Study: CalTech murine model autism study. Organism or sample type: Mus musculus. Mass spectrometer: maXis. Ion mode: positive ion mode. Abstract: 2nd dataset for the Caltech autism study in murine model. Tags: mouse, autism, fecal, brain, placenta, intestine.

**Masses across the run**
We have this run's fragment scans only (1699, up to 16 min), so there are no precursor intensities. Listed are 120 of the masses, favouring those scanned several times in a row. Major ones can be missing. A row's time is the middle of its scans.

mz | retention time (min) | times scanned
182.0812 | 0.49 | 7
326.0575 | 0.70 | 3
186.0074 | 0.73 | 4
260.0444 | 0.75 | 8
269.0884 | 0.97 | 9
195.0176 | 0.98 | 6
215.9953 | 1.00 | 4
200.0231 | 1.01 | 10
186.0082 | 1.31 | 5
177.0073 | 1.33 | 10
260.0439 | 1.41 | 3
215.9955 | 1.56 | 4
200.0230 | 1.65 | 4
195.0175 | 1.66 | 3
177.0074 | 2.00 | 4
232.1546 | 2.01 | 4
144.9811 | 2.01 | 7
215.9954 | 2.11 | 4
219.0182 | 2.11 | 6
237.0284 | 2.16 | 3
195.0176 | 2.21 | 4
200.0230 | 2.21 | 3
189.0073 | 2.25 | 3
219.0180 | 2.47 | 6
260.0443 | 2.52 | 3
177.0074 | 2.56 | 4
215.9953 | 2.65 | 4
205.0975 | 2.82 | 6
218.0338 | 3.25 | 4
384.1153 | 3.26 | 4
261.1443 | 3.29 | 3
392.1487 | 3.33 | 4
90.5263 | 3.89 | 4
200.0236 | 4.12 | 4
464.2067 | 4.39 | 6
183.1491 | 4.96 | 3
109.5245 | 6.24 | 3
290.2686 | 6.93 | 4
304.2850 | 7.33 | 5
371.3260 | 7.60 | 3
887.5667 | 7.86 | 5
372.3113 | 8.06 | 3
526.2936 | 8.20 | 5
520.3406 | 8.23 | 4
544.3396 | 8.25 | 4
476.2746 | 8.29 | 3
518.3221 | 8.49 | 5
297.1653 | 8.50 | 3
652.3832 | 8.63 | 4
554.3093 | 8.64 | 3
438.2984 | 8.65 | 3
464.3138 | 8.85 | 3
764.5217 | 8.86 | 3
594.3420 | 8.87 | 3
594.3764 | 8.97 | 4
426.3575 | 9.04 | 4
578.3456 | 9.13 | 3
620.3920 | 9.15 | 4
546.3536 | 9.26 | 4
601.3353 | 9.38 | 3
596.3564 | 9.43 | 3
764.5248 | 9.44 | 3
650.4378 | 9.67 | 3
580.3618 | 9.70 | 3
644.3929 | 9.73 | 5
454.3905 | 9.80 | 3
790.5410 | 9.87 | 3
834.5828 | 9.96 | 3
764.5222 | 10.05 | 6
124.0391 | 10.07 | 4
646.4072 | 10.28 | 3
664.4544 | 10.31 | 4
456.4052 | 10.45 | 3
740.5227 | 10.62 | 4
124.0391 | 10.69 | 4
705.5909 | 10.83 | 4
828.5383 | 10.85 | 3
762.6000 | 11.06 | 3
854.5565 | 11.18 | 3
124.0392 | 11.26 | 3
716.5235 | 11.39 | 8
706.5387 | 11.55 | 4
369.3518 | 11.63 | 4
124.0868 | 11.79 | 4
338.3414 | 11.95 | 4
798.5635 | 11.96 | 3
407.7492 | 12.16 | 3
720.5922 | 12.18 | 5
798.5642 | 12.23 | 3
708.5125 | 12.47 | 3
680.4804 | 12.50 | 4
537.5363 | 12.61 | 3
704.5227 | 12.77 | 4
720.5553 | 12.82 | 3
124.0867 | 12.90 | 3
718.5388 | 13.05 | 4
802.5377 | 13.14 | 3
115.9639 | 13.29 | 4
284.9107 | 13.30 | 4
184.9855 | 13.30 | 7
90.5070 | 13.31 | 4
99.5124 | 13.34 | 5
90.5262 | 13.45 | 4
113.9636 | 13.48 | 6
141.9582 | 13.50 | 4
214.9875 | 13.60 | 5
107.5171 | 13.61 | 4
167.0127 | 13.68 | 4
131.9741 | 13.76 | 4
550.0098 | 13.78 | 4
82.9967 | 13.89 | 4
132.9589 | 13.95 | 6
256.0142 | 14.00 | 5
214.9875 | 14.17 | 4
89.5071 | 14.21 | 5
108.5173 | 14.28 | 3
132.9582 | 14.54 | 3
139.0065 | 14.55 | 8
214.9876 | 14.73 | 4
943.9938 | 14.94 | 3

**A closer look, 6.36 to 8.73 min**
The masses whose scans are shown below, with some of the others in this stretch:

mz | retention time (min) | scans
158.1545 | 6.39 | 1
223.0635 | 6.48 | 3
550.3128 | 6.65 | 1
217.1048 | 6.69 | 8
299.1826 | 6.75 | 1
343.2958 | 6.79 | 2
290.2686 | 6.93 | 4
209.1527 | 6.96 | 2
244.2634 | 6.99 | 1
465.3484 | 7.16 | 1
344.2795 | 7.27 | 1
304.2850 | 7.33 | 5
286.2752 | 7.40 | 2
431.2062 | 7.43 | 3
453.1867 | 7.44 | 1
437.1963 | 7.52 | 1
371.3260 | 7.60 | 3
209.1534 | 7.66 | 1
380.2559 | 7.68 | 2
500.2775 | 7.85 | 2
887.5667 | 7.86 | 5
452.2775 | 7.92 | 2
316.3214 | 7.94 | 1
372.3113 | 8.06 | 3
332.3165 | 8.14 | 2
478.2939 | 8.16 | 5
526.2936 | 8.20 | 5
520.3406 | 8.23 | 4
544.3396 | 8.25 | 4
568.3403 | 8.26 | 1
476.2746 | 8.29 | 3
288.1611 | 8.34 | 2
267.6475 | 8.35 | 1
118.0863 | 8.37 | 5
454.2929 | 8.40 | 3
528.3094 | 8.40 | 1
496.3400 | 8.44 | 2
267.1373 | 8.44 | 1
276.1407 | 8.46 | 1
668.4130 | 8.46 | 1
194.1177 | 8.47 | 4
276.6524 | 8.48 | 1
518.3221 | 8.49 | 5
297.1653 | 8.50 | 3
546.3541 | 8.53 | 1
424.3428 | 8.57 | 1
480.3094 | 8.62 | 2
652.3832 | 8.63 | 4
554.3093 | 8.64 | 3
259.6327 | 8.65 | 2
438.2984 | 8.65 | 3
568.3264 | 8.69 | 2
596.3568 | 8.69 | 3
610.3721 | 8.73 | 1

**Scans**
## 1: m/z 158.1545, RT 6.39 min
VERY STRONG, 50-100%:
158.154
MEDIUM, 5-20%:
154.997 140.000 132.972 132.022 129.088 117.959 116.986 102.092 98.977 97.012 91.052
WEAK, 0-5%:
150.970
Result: Neutral losses: C4H8 to 102.092. Best ion formula, uncertain: C9H20NO+. This scan alone may not settle the call.

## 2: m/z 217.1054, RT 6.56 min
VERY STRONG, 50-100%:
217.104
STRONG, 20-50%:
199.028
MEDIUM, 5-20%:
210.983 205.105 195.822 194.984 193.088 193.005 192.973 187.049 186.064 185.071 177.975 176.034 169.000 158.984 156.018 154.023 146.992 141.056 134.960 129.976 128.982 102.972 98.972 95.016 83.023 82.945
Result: Neutral losses: CH5N to 186.064. No formula scored well. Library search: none.

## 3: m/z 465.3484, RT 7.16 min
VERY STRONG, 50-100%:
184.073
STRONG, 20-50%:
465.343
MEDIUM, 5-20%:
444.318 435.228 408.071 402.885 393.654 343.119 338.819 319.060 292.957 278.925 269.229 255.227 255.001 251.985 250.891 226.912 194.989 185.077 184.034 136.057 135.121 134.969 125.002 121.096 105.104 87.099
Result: No formula scored well. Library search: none.

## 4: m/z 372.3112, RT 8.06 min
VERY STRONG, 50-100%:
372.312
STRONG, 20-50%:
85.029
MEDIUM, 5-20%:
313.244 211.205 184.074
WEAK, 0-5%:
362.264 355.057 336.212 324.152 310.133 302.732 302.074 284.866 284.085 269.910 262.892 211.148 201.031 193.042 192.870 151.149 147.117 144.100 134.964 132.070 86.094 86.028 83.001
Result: Ion formula C21H42NO4+; adduct and structure open. Likely class: Fatty Acyls.

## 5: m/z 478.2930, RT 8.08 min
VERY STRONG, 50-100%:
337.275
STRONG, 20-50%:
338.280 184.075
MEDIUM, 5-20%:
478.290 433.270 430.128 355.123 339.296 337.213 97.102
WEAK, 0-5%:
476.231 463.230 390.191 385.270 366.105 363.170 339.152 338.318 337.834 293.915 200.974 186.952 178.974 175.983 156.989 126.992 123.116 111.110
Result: Ion formula C23H45NO7P+; adduct and structure open.

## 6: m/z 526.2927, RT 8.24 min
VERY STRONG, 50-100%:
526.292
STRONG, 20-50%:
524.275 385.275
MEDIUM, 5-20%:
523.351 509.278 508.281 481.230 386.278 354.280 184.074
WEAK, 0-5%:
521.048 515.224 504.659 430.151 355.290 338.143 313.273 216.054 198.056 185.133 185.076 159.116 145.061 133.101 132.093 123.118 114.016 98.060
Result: Neutral losses: H2O to 508.281, C2H8NO4P to 385.275. Best ion formula, uncertain: C27H45NO7P+. Likely class: Glycerophospholipids.

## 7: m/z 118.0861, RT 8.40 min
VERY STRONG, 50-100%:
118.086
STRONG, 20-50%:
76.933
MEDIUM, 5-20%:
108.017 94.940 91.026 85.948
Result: Ion formula C5H12NO2+; adduct and structure open.

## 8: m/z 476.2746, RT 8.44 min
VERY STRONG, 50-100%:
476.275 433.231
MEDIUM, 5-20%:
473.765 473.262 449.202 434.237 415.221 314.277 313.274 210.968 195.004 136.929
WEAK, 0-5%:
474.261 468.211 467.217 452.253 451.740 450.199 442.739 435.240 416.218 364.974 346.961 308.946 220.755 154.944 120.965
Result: A weak lead: LPE 16:0, C21H44NO7P, [M+Na]+. This scan alone may not settle the call.

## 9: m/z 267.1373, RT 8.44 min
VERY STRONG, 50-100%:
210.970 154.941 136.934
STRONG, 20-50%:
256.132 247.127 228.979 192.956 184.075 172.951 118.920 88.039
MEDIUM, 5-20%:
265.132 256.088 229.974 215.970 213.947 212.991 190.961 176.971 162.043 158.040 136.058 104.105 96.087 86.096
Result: No formula scored well. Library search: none.

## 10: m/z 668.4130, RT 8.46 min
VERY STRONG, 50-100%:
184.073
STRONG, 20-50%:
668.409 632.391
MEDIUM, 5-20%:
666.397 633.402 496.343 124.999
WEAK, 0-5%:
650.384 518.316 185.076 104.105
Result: Neutral losses: 2 H2O to 632.391. A weak lead: PC 24:1;O3, C32H62NO11P, [M+H]+.

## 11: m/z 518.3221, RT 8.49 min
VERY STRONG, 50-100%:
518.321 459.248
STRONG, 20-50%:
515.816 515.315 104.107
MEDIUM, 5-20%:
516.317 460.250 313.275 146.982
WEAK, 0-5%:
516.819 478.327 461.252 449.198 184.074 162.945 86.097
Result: Neutral losses: C3H9N to 459.248. Likely the lipid LPC 16:0 (C24H50NO7P, [M+Na]+).

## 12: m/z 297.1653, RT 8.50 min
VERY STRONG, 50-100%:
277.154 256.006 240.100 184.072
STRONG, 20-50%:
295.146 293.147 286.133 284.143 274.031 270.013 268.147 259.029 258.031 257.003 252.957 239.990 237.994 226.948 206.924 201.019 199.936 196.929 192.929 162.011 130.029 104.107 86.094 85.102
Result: No formula scored well. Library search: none.

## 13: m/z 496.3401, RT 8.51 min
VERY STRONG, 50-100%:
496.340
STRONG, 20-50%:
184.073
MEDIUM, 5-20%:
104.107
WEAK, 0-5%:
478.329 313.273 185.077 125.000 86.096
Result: Comes out with scan 11, and together they fit one molecule, C24H50NO7P, as [M+Na]+ there and [M+H]+ here. LPC 16:0, C24H50NO7P, [M+H]+; lysophosphatidylcholine by its class-specific fragments. The spectrum gives chain length, not branching or attachment site.

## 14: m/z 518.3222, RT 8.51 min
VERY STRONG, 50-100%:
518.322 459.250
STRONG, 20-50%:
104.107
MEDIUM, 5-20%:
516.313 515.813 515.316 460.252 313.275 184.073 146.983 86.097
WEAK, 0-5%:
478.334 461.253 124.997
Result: Neutral losses: C3H9N to 459.250. Likely the lipid LPC 16:0 (C24H50NO7P, [M+Na]+).

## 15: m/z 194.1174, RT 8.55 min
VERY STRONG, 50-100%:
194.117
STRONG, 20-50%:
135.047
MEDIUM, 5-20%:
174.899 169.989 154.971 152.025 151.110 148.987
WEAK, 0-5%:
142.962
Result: Best ion formula, uncertain: C11H16NO2+.

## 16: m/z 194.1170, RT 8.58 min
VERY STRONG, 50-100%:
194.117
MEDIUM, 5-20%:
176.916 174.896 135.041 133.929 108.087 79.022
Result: Best ion formula, uncertain: C11H16NO2+.

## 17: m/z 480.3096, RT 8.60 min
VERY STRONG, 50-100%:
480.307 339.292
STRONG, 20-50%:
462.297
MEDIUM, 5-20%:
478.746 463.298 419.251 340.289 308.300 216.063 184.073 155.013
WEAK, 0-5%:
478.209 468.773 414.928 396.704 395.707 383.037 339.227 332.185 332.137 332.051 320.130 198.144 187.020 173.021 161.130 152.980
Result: Neutral losses: H2O to 462.297, C2H8NO4P to 339.292. Ion formula C23H47NO7P+; adduct and structure open.

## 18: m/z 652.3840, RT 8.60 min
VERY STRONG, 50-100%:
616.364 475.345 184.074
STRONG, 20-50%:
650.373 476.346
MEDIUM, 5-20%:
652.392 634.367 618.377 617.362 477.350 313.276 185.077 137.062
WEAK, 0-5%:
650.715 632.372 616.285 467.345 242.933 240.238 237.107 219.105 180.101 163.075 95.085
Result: Neutral losses: 2 H2O to 616.364. Best ion formula, uncertain: C31H59NO11P+.

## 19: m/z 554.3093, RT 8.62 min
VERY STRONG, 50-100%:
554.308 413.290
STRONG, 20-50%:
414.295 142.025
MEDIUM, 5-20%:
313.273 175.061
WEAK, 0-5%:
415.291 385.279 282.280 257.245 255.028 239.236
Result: Neutral losses: C2H8NO4P to 413.290. Likely the lipid PE 20:1;O2 (C25H48NO10P, [M+H]+).

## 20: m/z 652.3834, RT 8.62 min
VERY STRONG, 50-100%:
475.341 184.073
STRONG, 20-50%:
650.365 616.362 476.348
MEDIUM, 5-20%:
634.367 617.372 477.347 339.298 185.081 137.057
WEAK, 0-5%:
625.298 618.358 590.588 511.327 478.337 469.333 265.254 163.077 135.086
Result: Neutral losses: 2 H2O to 616.362, C6H8O6 to 476.348. Best ion formula, uncertain: C31H59NO11P+.

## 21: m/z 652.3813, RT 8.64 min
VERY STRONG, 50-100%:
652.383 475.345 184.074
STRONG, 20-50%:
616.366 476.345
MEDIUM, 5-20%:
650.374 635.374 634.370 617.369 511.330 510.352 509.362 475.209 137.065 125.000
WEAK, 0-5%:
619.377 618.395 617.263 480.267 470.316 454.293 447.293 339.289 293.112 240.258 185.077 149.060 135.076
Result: Best ion formula, uncertain: C31H59NO11P+.

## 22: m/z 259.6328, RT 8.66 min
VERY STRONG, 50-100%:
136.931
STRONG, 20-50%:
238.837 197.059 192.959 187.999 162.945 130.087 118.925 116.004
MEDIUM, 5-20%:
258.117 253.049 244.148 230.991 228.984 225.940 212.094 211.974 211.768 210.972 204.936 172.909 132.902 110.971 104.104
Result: Reads as inorganic or metal-containing ion. This scan alone may not settle the call.

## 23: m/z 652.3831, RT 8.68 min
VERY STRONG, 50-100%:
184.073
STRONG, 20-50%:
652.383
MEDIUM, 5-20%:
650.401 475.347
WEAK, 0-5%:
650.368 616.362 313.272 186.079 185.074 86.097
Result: Best ion formula, uncertain: C31H59NO11P+.

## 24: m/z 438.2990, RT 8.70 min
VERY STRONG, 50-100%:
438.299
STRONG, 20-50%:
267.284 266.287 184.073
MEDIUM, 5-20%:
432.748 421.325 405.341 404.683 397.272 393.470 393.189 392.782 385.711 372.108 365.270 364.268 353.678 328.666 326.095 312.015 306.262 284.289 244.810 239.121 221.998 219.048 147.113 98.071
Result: Ion formula C21H45NO6P+; adduct and structure open. This scan alone may not settle the call.

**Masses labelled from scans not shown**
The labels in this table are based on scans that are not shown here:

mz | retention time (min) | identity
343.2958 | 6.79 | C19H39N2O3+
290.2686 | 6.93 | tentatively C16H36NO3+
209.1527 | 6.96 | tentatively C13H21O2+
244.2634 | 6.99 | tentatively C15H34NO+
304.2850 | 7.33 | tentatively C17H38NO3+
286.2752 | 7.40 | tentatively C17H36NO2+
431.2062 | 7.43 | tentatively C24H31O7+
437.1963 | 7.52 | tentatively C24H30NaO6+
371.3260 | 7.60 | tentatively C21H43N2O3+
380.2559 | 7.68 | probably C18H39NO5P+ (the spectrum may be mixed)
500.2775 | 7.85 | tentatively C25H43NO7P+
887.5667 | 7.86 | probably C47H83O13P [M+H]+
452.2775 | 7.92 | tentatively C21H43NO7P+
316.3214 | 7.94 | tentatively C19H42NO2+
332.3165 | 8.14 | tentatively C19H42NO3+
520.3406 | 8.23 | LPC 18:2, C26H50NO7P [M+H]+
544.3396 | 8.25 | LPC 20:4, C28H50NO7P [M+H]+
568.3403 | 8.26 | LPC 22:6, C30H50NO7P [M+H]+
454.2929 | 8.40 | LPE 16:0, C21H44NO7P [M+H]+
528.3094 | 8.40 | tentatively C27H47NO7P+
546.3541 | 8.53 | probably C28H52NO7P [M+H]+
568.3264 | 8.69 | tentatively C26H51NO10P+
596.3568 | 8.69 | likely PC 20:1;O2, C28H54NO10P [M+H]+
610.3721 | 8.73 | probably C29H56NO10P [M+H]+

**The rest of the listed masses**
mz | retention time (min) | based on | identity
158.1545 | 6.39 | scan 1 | tentatively C9H20NO+
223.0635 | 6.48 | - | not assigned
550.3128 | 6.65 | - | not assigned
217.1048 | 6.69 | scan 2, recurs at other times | not assigned (perhaps background, or a peak's tail)
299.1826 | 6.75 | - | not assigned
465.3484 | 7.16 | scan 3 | not assigned
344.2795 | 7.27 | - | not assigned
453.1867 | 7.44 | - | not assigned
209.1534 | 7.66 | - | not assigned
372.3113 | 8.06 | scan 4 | C21H42NO4+
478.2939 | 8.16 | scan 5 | C23H45NO7P+
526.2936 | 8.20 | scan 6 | tentatively C27H45NO7P+
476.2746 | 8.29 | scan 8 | tentatively LPE 16:0, C21H44NO7P [M+Na]+
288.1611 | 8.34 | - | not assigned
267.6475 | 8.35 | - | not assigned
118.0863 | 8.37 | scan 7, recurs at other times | probably C5H12NO2+ (perhaps background, or a peak's tail)
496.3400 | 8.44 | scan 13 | LPC 16:0, C24H50NO7P [M+H]+
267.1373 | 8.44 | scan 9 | not assigned
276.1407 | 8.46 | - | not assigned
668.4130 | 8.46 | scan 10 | tentatively PC 24:1;O3, C32H62NO11P [M+H]+
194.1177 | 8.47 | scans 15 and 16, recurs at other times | tentatively C11H16NO2+ (perhaps background, or a peak's tail)
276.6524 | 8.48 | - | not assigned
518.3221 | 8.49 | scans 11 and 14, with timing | probably [M+Na]+ of the molecule that gives 496.3400 (LPC 16:0)
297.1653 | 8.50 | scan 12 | not assigned
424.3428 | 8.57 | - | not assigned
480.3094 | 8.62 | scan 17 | probably C23H47NO7P+
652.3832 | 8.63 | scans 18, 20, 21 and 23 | tentatively C31H59NO11P+
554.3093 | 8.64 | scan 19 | likely PE 20:1;O2, C25H48NO10P [M+H]+
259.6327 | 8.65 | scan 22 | probably an inorganic or metal-containing ion
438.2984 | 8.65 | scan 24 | probably C21H45NO6P+

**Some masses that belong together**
- At 8.44 min, 2 masses probably come from one molecule, LPC 16:0 (C24H50NO7P): 496.3400 [M+H]+ and 518.3221 [M+Na]+.